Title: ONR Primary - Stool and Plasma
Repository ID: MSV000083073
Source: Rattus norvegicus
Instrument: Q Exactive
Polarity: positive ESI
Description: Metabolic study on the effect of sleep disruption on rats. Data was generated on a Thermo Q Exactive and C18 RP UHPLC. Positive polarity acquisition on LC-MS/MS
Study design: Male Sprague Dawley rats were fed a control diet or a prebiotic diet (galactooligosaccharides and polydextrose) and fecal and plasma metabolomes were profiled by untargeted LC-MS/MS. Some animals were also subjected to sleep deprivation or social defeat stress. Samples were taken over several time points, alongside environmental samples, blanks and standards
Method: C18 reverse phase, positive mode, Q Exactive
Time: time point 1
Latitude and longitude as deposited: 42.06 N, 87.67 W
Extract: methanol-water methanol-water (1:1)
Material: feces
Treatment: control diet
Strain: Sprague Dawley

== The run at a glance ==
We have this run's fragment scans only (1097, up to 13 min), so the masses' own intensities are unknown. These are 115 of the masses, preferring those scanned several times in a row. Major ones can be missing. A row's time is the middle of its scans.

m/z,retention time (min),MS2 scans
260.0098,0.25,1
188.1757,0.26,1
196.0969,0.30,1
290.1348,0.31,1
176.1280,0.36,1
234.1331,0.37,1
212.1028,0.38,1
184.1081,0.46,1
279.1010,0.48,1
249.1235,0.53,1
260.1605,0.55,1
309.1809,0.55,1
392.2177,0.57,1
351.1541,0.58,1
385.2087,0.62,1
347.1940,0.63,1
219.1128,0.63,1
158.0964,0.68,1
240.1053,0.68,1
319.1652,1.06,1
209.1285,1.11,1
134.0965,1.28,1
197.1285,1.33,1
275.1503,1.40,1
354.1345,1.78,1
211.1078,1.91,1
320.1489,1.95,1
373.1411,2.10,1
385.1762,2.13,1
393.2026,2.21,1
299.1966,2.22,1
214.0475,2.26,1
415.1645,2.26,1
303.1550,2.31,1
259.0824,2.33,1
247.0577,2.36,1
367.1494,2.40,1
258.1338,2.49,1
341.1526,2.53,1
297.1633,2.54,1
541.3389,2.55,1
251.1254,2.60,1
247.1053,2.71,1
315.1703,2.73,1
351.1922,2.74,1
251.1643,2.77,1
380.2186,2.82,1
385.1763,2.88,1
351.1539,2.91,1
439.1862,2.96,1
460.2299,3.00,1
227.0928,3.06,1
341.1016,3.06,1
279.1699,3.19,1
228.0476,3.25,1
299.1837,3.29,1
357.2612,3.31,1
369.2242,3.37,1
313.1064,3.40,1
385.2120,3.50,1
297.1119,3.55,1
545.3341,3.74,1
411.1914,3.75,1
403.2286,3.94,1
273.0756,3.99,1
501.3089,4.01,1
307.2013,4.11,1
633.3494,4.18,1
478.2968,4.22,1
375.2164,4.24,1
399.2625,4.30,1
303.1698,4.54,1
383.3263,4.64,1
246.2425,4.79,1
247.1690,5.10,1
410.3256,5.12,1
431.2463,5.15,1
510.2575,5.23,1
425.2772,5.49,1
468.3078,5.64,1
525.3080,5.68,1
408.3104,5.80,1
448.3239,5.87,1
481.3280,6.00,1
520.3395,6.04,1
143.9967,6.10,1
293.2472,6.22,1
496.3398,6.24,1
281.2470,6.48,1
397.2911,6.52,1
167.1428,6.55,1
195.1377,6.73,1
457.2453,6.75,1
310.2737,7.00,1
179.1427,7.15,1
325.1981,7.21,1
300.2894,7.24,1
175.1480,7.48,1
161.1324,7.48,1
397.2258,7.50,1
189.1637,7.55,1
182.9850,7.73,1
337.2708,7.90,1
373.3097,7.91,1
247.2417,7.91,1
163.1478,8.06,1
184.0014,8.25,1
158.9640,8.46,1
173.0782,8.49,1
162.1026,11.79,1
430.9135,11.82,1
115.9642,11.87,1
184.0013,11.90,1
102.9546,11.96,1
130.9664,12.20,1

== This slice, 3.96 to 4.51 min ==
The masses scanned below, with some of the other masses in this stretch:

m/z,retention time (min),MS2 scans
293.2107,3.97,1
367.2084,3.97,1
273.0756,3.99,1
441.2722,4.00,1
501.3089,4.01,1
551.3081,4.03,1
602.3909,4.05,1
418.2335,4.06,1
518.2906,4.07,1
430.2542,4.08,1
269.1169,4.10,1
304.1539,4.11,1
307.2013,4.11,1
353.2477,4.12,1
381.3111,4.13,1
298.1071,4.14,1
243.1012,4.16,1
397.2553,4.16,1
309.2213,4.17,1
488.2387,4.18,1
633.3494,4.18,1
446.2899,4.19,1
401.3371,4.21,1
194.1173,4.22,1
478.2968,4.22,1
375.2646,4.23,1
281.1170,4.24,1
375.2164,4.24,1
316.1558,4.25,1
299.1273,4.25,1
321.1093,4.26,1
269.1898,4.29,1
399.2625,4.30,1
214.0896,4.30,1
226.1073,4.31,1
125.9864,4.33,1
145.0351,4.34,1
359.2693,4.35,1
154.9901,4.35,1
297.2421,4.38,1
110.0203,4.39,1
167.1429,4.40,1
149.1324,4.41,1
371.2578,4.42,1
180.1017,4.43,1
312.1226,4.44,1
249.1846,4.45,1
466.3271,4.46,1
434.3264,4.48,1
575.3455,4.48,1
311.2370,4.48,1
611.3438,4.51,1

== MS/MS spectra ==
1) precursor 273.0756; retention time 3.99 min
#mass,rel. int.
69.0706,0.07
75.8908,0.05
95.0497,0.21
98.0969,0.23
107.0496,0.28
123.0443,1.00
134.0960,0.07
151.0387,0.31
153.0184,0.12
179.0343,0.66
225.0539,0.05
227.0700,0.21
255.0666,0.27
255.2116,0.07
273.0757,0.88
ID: [M+H]+ of C15H12O5; best candidate, uncertain: BIDD:ER0071, O=C1c2c(O)cc(O)cc2OCC1c1ccc(O)cc1.
Fragment ions: 95.0497: C6H7O+ | 107.0496: C7H7O+ | 123.0443: C7H7O2+ | 151.0387: C8H7O3+ | 153.0184: C7H5O4+ | 179.0343: C9H7O4+ loss of C6H6O | 227.0700: C14H11O3+ loss of CH2O2 | 255.0666: C15H11O4+ loss of H2O | 273.0757: C15H13O5+ precursor
Chance of each structure for C15H12O5 [M+H]+: BIDD:ER0071, O=C1c2c(O)cc(O)cc2OCC1c1ccc(O)cc1, p=51% | 6-Hydroxydihydrodaidzein, O=C1c2cc(O)c(O)cc2OCC1c1ccc(O)cc1, p=18% | 8-Hydroxydihydrodaidzein, O=C1c2ccc(O)c(O)c2OCC1c1ccc(O)cc1, p=5% | 7,8-dihydroxy-3-(4-hydroxyphenyl)-3,4-dihydrochromen-2-one, O=C1Oc2c(ccc(O)c2O)CC1c1ccc(O)cc1, p=4% | something else, p=22%

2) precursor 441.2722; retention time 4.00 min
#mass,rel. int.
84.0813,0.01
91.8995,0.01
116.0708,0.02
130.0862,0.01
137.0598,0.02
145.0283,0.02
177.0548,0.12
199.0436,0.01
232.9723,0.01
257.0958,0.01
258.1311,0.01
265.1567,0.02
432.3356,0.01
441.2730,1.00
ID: Tentative composition C24H38N2NaO4+. This scan alone may not settle the call.
Fragment ions: 84.0813: C5H10N+ | 116.0708: C5H10NO2+ | 130.0862: C6H12NO2+ | 137.0598: C8H9O2+ | 145.0283: C9H5O2+ | 177.0548: C10H9O3+ | 265.1567: C17H22NaO+ | 441.2730: C24H38N2NaO4+ precursor
Chance of each structure for C24H38N2O4 [M+Na]+: CCCCCCCCCC(=O)NCCCCNC(=O)C=Cc1ccc(O)c(OC)c1 (in silico), p=12% | something else, p=88%

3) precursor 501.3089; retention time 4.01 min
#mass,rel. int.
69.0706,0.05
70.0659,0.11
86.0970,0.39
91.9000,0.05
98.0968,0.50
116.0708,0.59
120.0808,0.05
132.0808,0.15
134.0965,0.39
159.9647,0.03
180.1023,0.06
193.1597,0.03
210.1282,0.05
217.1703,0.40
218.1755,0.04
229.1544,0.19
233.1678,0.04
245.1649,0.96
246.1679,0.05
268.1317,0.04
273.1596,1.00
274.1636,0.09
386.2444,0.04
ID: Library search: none. No confident formula. By mass alone: 134.0965 C9H12N+, 132.0808 C9H10N+, 120.0808 C8H10N+, 116.0708 C5H10NO2+, 98.0968 C6H12N+, 86.0970 C5H12N+, 70.0659 C4H8N+.

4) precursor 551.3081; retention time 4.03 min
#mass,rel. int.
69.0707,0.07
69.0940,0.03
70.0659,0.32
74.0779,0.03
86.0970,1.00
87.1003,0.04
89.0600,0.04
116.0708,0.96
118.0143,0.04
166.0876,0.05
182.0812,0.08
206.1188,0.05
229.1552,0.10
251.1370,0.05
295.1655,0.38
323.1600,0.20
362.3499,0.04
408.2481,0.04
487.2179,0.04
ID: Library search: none. No confident formula. By mass alone: 116.0708 C5H10NO2+, 86.0970 C5H12N+.

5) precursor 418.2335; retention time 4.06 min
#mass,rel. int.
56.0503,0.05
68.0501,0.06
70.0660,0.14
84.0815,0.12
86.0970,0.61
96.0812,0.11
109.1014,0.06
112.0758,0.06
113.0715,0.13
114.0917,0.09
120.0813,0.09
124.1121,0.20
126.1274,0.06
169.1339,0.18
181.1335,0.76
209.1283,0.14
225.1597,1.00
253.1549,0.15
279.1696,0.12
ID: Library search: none. Formula candidates: C22H32N3O5+ 0.64. If right, neutral C22H31N3O5, [M+H]+. Assuming C22H32N3O5+: assigned product ions: 279.1696 C15H23N2O3+, 253.1549 C13H21N2O3+, 225.1597 C12H21N2O2+, 209.1283 C11H17N2O2+, 181.1335 C10H17N2O+, 169.1339 C9H17N2O+, 126.1274 C8H16N+, 124.1121 C8H14N+, 120.0813 C8H10N+, 114.0917 C6H12NO+, 113.0715 C5H9N2O+, 112.0758 C6H10NO+, 109.1014 C8H13+, 96.0812 C6H10N+, 86.0970 C5H12N+, 84.0815 C5H10N+, 70.0660 C4H8N+, 68.0501 C4H6N+, 56.0503 C3H6N+.

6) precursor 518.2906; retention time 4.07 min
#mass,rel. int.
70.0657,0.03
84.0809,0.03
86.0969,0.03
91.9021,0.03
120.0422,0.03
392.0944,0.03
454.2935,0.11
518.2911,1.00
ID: Tentative composition C27H45NNaO5S+. This scan alone may not settle the call.
Fragment ions: 70.0657: C4H8N+ | 84.0809: C5H10N+ | 86.0969: C5H12N+ | 120.0422: C5H7NNaO+ | 454.2935: C26H41NNaO4+ loss of CH4OS | 518.2911: C27H45NNaO5S+ precursor

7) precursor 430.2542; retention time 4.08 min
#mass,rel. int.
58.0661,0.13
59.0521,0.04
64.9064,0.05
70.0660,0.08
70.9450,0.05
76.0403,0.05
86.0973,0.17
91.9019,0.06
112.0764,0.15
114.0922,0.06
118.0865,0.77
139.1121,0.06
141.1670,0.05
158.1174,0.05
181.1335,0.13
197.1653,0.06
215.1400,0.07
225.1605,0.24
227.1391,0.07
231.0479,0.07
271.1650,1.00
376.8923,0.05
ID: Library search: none. Formula candidates: C20H36N3O7+ 0.35. By mass alone: 139.1121 C9H15O+, 118.0865 C5H12NO2+, 112.0764 C6H10NO+.

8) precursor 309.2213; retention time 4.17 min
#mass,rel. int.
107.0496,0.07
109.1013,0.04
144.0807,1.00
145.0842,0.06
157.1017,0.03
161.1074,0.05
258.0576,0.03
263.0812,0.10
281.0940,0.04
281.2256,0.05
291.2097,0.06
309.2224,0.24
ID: Tentative composition C22H29O+. This scan alone may not settle the call. Much of the strong signal is not assigned to this ion.

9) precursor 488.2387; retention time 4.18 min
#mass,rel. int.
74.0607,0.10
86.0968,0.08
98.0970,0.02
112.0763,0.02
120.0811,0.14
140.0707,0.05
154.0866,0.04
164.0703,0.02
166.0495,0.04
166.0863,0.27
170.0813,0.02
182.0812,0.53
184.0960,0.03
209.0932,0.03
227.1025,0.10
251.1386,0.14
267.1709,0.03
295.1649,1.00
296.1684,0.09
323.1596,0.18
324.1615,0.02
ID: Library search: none. Formula candidates: C25H34N3O7+ 0.40. By mass alone: 120.0811 C8H10N+, 86.0968 C5H12N+, 74.0607 C3H8NO+.

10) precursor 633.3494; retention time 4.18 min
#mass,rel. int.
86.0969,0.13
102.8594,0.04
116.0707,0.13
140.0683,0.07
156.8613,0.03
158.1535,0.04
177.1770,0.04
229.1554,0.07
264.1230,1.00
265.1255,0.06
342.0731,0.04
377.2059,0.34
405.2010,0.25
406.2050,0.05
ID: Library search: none. No confident formula. By mass alone: 116.0707 C5H10NO2+, 86.0969 C5H12N+.

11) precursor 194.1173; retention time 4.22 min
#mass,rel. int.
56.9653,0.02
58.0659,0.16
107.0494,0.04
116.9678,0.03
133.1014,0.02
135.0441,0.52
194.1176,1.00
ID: [M]+ of C11H16NO2; best candidate, uncertain: (4-carboxyphenyl)methyl-trimethylazanium, C[N+](C)(C)Cc1ccc(C(=O)O)cc1.
Fragment ions: 58.0659: C3H8N+ | 107.0494: C7H7O+ loss of C4H9NO | 135.0441: C8H7O2+ loss of C3H9N | 194.1176: C11H16NO2+ precursor
Chance of each structure for C11H16NO2 [M]+: (4-carboxyphenyl)methyl-trimethylazanium, C[N+](C)(C)Cc1ccc(C(=O)O)cc1, p=58% | (3-carboxyphenyl)methyl-trimethylazanium, C[N+](C)(C)Cc1cccc(C(=O)O)c1, p=6% | something else, p=36%

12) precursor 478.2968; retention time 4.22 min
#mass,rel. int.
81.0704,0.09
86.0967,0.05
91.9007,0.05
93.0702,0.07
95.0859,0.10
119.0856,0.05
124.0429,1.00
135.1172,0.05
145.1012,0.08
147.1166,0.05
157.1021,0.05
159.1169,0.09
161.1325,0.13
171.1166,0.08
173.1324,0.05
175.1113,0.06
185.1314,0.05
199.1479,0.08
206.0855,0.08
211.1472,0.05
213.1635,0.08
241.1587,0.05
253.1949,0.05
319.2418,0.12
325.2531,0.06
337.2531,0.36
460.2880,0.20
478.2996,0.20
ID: Tentative composition C27H44NO4S+. This scan alone may not settle the call.
Fragment ions: 81.0704: C6H9+ | 86.0967: C5H12N+ | 93.0702: C7H9+ | 95.0859: C7H11+ | 119.0856: C9H11+ | 124.0429: C3H10NO2S+ | 135.1172: C10H15+ | 145.1012: C11H13+ | 147.1166: C11H15+ | 157.1021: C12H13+ | 159.1169: C12H15+ | 161.1325: C12H17+ | 171.1166: C13H15+ | 173.1324: C13H17+ | 175.1113: C12H15O+ | 199.1479: C15H19+ | 206.0855: C8H16NO3S+ | 213.1635: C16H21+ | 241.1587: C17H21O+ | 253.1949: C19H25+ | 319.2418: C24H31+ | 325.2531: C23H33O+ | 337.2531: C24H33O+ | 460.2880: C27H42NO3S+ loss of H2O | 478.2996: C27H44NO4S+ precursor

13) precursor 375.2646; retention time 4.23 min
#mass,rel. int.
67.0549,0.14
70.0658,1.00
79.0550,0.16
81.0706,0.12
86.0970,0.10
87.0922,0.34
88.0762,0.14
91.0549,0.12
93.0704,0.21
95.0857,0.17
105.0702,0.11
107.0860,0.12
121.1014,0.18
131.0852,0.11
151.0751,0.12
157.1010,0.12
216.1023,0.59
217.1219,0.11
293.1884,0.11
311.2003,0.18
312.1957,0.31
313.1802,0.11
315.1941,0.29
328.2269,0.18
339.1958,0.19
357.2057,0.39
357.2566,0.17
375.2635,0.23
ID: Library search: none. No confident formula. By mass alone: 157.1010 C12H13+, 131.0852 C10H11+, 121.1014 C9H13+, 107.0860 C8H11+, 105.0702 C8H9+, 95.0857 C7H11+, 93.0704 C7H9+, 91.0549 C7H7+, 88.0762 C4H10NO+, 87.0922 C4H11N2+, 86.0970 C5H12N+, 81.0706 C6H9+, 79.0550 C6H7+, 70.0658 C4H8N+, 67.0549 C5H7+.

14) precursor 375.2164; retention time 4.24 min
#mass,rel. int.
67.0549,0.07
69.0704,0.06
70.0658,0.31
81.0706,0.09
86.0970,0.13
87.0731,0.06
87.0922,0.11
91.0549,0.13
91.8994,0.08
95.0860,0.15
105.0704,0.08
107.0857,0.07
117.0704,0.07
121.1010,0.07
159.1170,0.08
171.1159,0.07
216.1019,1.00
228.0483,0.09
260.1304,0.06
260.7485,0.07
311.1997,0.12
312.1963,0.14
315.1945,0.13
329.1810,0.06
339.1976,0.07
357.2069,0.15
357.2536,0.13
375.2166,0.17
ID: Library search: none. No confident formula. Precursor loses H2O to 357.2069. By mass alone: 159.1170 C12H15+, 121.1010 C9H13+, 117.0704 C9H9+, 107.0857 C8H11+, 105.0704 C8H9+, 95.0860 C7H11+, 91.0549 C7H7+, 87.0922 C4H11N2+, 86.0970 C5H12N+, 81.0706 C6H9+, 70.0658 C4H8N+, 69.0704 C5H9+, 67.0549 C5H7+.

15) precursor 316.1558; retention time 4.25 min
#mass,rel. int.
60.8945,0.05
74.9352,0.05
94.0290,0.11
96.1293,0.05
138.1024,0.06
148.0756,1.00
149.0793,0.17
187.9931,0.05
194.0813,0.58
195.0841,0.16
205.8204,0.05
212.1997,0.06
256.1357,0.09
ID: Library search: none. No confident formula. By mass alone: 138.1024 C7H12N3+, 94.0290 C5H4NO+.

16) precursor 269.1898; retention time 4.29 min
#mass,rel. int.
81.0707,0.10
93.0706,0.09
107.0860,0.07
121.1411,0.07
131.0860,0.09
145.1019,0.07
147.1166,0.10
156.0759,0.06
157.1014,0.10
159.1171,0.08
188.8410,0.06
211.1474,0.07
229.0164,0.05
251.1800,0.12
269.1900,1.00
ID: [M+H-H2O]+ of C19H26O2, probably 4-Androstene-3,17-dione, CC12CCC3C(CCC4=CC(=O)CCC43C)C1CCC2=O.
Fragment ions: 81.0707: C6H9+ | 93.0706: C7H9+ | 107.0860: C8H11+ | 131.0860: C10H11+ | 145.1019: C11H13+ | 147.1166: C11H15+ | 157.1014: C12H13+ | 159.1171: C12H15+ | 251.1800: C19H23+ loss of H2O | 269.1900: C19H25O+ precursor
Chance of each structure: 4-Androstene-3,17-dione, CC12CCC3C(CCC4=CC(=O)CCC43C)C1CCC2=O as [M+H-H2O]+, p=78% | CC12CCC3C(C=CC4=CC=CCC43C)C1CCC2=O as [M+H]+, p=6% | something else, p=16%

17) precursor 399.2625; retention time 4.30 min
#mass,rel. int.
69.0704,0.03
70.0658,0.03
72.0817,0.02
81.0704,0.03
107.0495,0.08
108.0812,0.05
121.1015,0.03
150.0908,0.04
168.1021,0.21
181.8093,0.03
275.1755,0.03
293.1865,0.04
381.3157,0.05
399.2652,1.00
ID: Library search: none. Formula candidates: C24H35N2O3+ 0.15. By mass alone: 121.1015 C9H13+, 108.0812 C7H10N+, 107.0495 C7H7O+, 81.0704 C6H9+, 70.0658 C4H8N+, 69.0704 C5H9+.

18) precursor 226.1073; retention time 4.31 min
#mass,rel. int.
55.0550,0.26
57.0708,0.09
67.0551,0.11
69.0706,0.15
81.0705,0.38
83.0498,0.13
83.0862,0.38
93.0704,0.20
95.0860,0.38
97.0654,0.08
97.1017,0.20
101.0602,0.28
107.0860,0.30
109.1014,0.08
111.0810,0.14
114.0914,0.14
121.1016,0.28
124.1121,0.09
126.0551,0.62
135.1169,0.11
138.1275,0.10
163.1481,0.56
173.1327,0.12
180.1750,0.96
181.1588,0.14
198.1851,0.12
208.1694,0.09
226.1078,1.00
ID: C11H16NO4+; most likely C11H15NO4 as [M+H]+. No structure assigned. This scan alone may not settle the call.
Fragment ions: 55.0550: C4H7+ | 57.0708: C4H9+ | 67.0551: C5H7+ | 69.0706: C5H9+ | 81.0705: C6H9+ | 83.0498: C5H7O+ | 83.0862: C6H11+ | 93.0704: C7H9+ | 95.0860: C7H11+ | 97.0654: C6H9O+ | 97.1017: C7H13+ | 101.0602: C5H9O2+ | 107.0860: C8H11+ | 109.1014: C8H13+ | 111.0810: C7H11O+ | 114.0914: C6H12NO+ | 121.1016: C9H13+ | 124.1121: C8H14N+ | 126.0551: C6H8NO2+ | 135.1169: C10H15+ loss of CHNO4 | 138.1275: C9H16N+ loss of C2O4 | 226.1078: C11H16NO4+ precursor
Chance of each structure for C11H15NO4 [M+H]+: Cc1c(O)c(=O)ccn1C1CCC(CO)O1, p=18% | 5-(3-hydroxy-2-methyl-4-oxo-1-pyridinyl)pentanoic acid, Cc1c(O)c(=O)ccn1CCCCC(=O)O, p=6% | Cc1cn(C2CCC(CO)O2)c(=O)cc1O, p=4% | something else, p=72%

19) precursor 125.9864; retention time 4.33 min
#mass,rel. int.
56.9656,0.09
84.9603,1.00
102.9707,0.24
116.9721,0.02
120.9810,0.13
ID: Reads as calcium adduct ion (CaC3H4NO2+).

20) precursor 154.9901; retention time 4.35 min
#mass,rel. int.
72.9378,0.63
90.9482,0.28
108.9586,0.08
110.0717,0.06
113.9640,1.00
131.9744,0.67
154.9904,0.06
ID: Likely inorganic or metal-containing ion.

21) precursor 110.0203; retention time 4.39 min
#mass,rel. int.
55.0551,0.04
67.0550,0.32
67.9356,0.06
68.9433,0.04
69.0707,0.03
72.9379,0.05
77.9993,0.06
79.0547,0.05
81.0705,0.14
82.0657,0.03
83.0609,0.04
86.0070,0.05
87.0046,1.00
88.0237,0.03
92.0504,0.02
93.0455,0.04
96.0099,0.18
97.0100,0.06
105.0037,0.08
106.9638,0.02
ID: Likely inorganic or metal-containing ion. This scan alone may not settle the call.

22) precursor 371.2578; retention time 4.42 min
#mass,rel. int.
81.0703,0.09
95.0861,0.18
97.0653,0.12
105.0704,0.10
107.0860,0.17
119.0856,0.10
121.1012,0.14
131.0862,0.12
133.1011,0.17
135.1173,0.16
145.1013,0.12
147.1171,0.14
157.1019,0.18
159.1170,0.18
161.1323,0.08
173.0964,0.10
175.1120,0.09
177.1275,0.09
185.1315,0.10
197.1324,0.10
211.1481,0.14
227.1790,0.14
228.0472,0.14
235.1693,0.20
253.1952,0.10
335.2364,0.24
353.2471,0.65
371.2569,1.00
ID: Tentatively 6beta-Hydroxy-3-oxochol-4-en-24-oic Acid, CC(CCC(=O)O)C1CCC2C3CC(O)C4=CC(=O)CCC4(C)C3CCC12C or a related isomer (C24H36O4, [M+H-H2O]+).
Fragment ions: 81.0703: C6H9+ | 95.0861: C7H11+ | 97.0653: C6H9O+ | 105.0704: C8H9+ | 107.0860: C8H11+ | 119.0856: C9H11+ | 121.1012: C9H13+ | 131.0862: C10H11+ | 133.1011: C10H13+ | 135.1173: C10H15+ | 145.1013: C11H13+ | 147.1171: C11H15+ | 157.1019: C12H13+ | 159.1170: C12H15+ | 161.1323: C12H17+ | 173.0964: C12H13O+ | 175.1120: C12H15O+ | 177.1275: C12H17O+ | 197.1324: C15H17+ | 211.1481: C16H19+ | 227.1790: C17H23+ | 235.1693: C15H23O2+ | 253.1952: C19H25+ | 335.2364: C24H31O+ loss of 2 H2O | 353.2471: C24H33O2+ loss of H2O | 371.2569: C24H35O3+ precursor

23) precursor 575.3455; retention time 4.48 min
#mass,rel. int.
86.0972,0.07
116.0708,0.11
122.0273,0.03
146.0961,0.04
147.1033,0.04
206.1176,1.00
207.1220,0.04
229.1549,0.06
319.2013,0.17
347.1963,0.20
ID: C30H47N4O7+; most likely C30H46N4O7 as [M+H]+. No structure assigned.
Fragment ions: 86.0972: C5H12N+ | 116.0708: C5H10NO2+ | 146.0961: C10H12N+ | 206.1176: C12H16NO2+ | 229.1549: C11H21N2O3+ | 319.2013: C18H27N2O3+ | 347.1963: C19H27N2O4+

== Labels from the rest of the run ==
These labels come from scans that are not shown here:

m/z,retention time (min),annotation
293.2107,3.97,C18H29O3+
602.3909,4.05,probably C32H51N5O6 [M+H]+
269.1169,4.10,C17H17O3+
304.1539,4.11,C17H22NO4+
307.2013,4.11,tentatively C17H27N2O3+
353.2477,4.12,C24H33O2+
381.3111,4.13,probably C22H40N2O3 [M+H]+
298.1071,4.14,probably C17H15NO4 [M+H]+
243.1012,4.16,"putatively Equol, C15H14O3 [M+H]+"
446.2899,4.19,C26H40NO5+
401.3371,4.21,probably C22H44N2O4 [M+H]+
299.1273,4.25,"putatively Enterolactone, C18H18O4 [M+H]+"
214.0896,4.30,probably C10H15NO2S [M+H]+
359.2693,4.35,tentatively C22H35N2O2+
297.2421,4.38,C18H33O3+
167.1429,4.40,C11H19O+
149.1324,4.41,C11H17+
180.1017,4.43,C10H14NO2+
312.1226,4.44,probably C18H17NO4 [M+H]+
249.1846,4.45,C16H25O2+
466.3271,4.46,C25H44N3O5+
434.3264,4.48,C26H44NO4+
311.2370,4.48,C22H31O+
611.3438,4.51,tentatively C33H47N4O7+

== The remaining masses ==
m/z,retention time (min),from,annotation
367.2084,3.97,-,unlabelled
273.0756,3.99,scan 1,"tentatively BIDD:ER0071, C15H12O5 [M+H]+"
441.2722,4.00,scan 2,tentatively C24H38N2NaO4+
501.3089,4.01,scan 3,unlabelled
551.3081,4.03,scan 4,unlabelled
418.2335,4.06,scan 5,unlabelled
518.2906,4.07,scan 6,tentatively C27H45NNaO5S+
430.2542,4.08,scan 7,unlabelled
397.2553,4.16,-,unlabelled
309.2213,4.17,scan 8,tentatively C22H29O+ (the spectrum may be mixed)
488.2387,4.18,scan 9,unlabelled
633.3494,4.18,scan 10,unlabelled
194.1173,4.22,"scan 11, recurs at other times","tentatively (4-carboxyphenyl)methyl-trimethylazanium, C11H16NO2 [M]+, usually a lab contaminant (perhaps background, or a peak's tail)"
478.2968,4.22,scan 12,tentatively C27H44NO4S+
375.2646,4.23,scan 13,unlabelled
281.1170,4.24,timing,probably [M+H-H2O]+ of the molecule that gives 299.1273 (putatively Enterolactone)
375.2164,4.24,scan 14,unlabelled
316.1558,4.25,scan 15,unlabelled
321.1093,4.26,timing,probably [M+Na]+ of the molecule that gives 299.1273 (putatively Enterolactone)
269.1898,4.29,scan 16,"likely 4-Androstene-3,17-dione, C19H26O2 [M+H-H2O]+"
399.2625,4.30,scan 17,unlabelled
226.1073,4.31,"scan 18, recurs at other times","probably C11H15NO4 [M+H]+ (perhaps background, or a peak's tail)"
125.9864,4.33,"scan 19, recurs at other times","probably a calcium adduct ion (perhaps background, or a peak's tail)"
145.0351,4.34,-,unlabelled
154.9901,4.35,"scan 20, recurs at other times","probably an inorganic or metal-containing ion (perhaps background, or a peak's tail)"
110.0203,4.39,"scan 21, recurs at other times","probably an inorganic or metal-containing ion (perhaps background, or a peak's tail)"
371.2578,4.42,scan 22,"tentatively 6beta-Hydroxy-3-oxochol-4-en-24-oic Acid or an isomer, C24H36O4 [M+H-H2O]+"
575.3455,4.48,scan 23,probably C30H46N4O7 [M+H]+

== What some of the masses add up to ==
- At 4.25 min, 3 masses probably come from one molecule, putatively Enterolactone (C18H18O4): 299.1273 [M+H]+, 321.1093 [M+Na]+ and 281.1170 [M+H-H2O]+.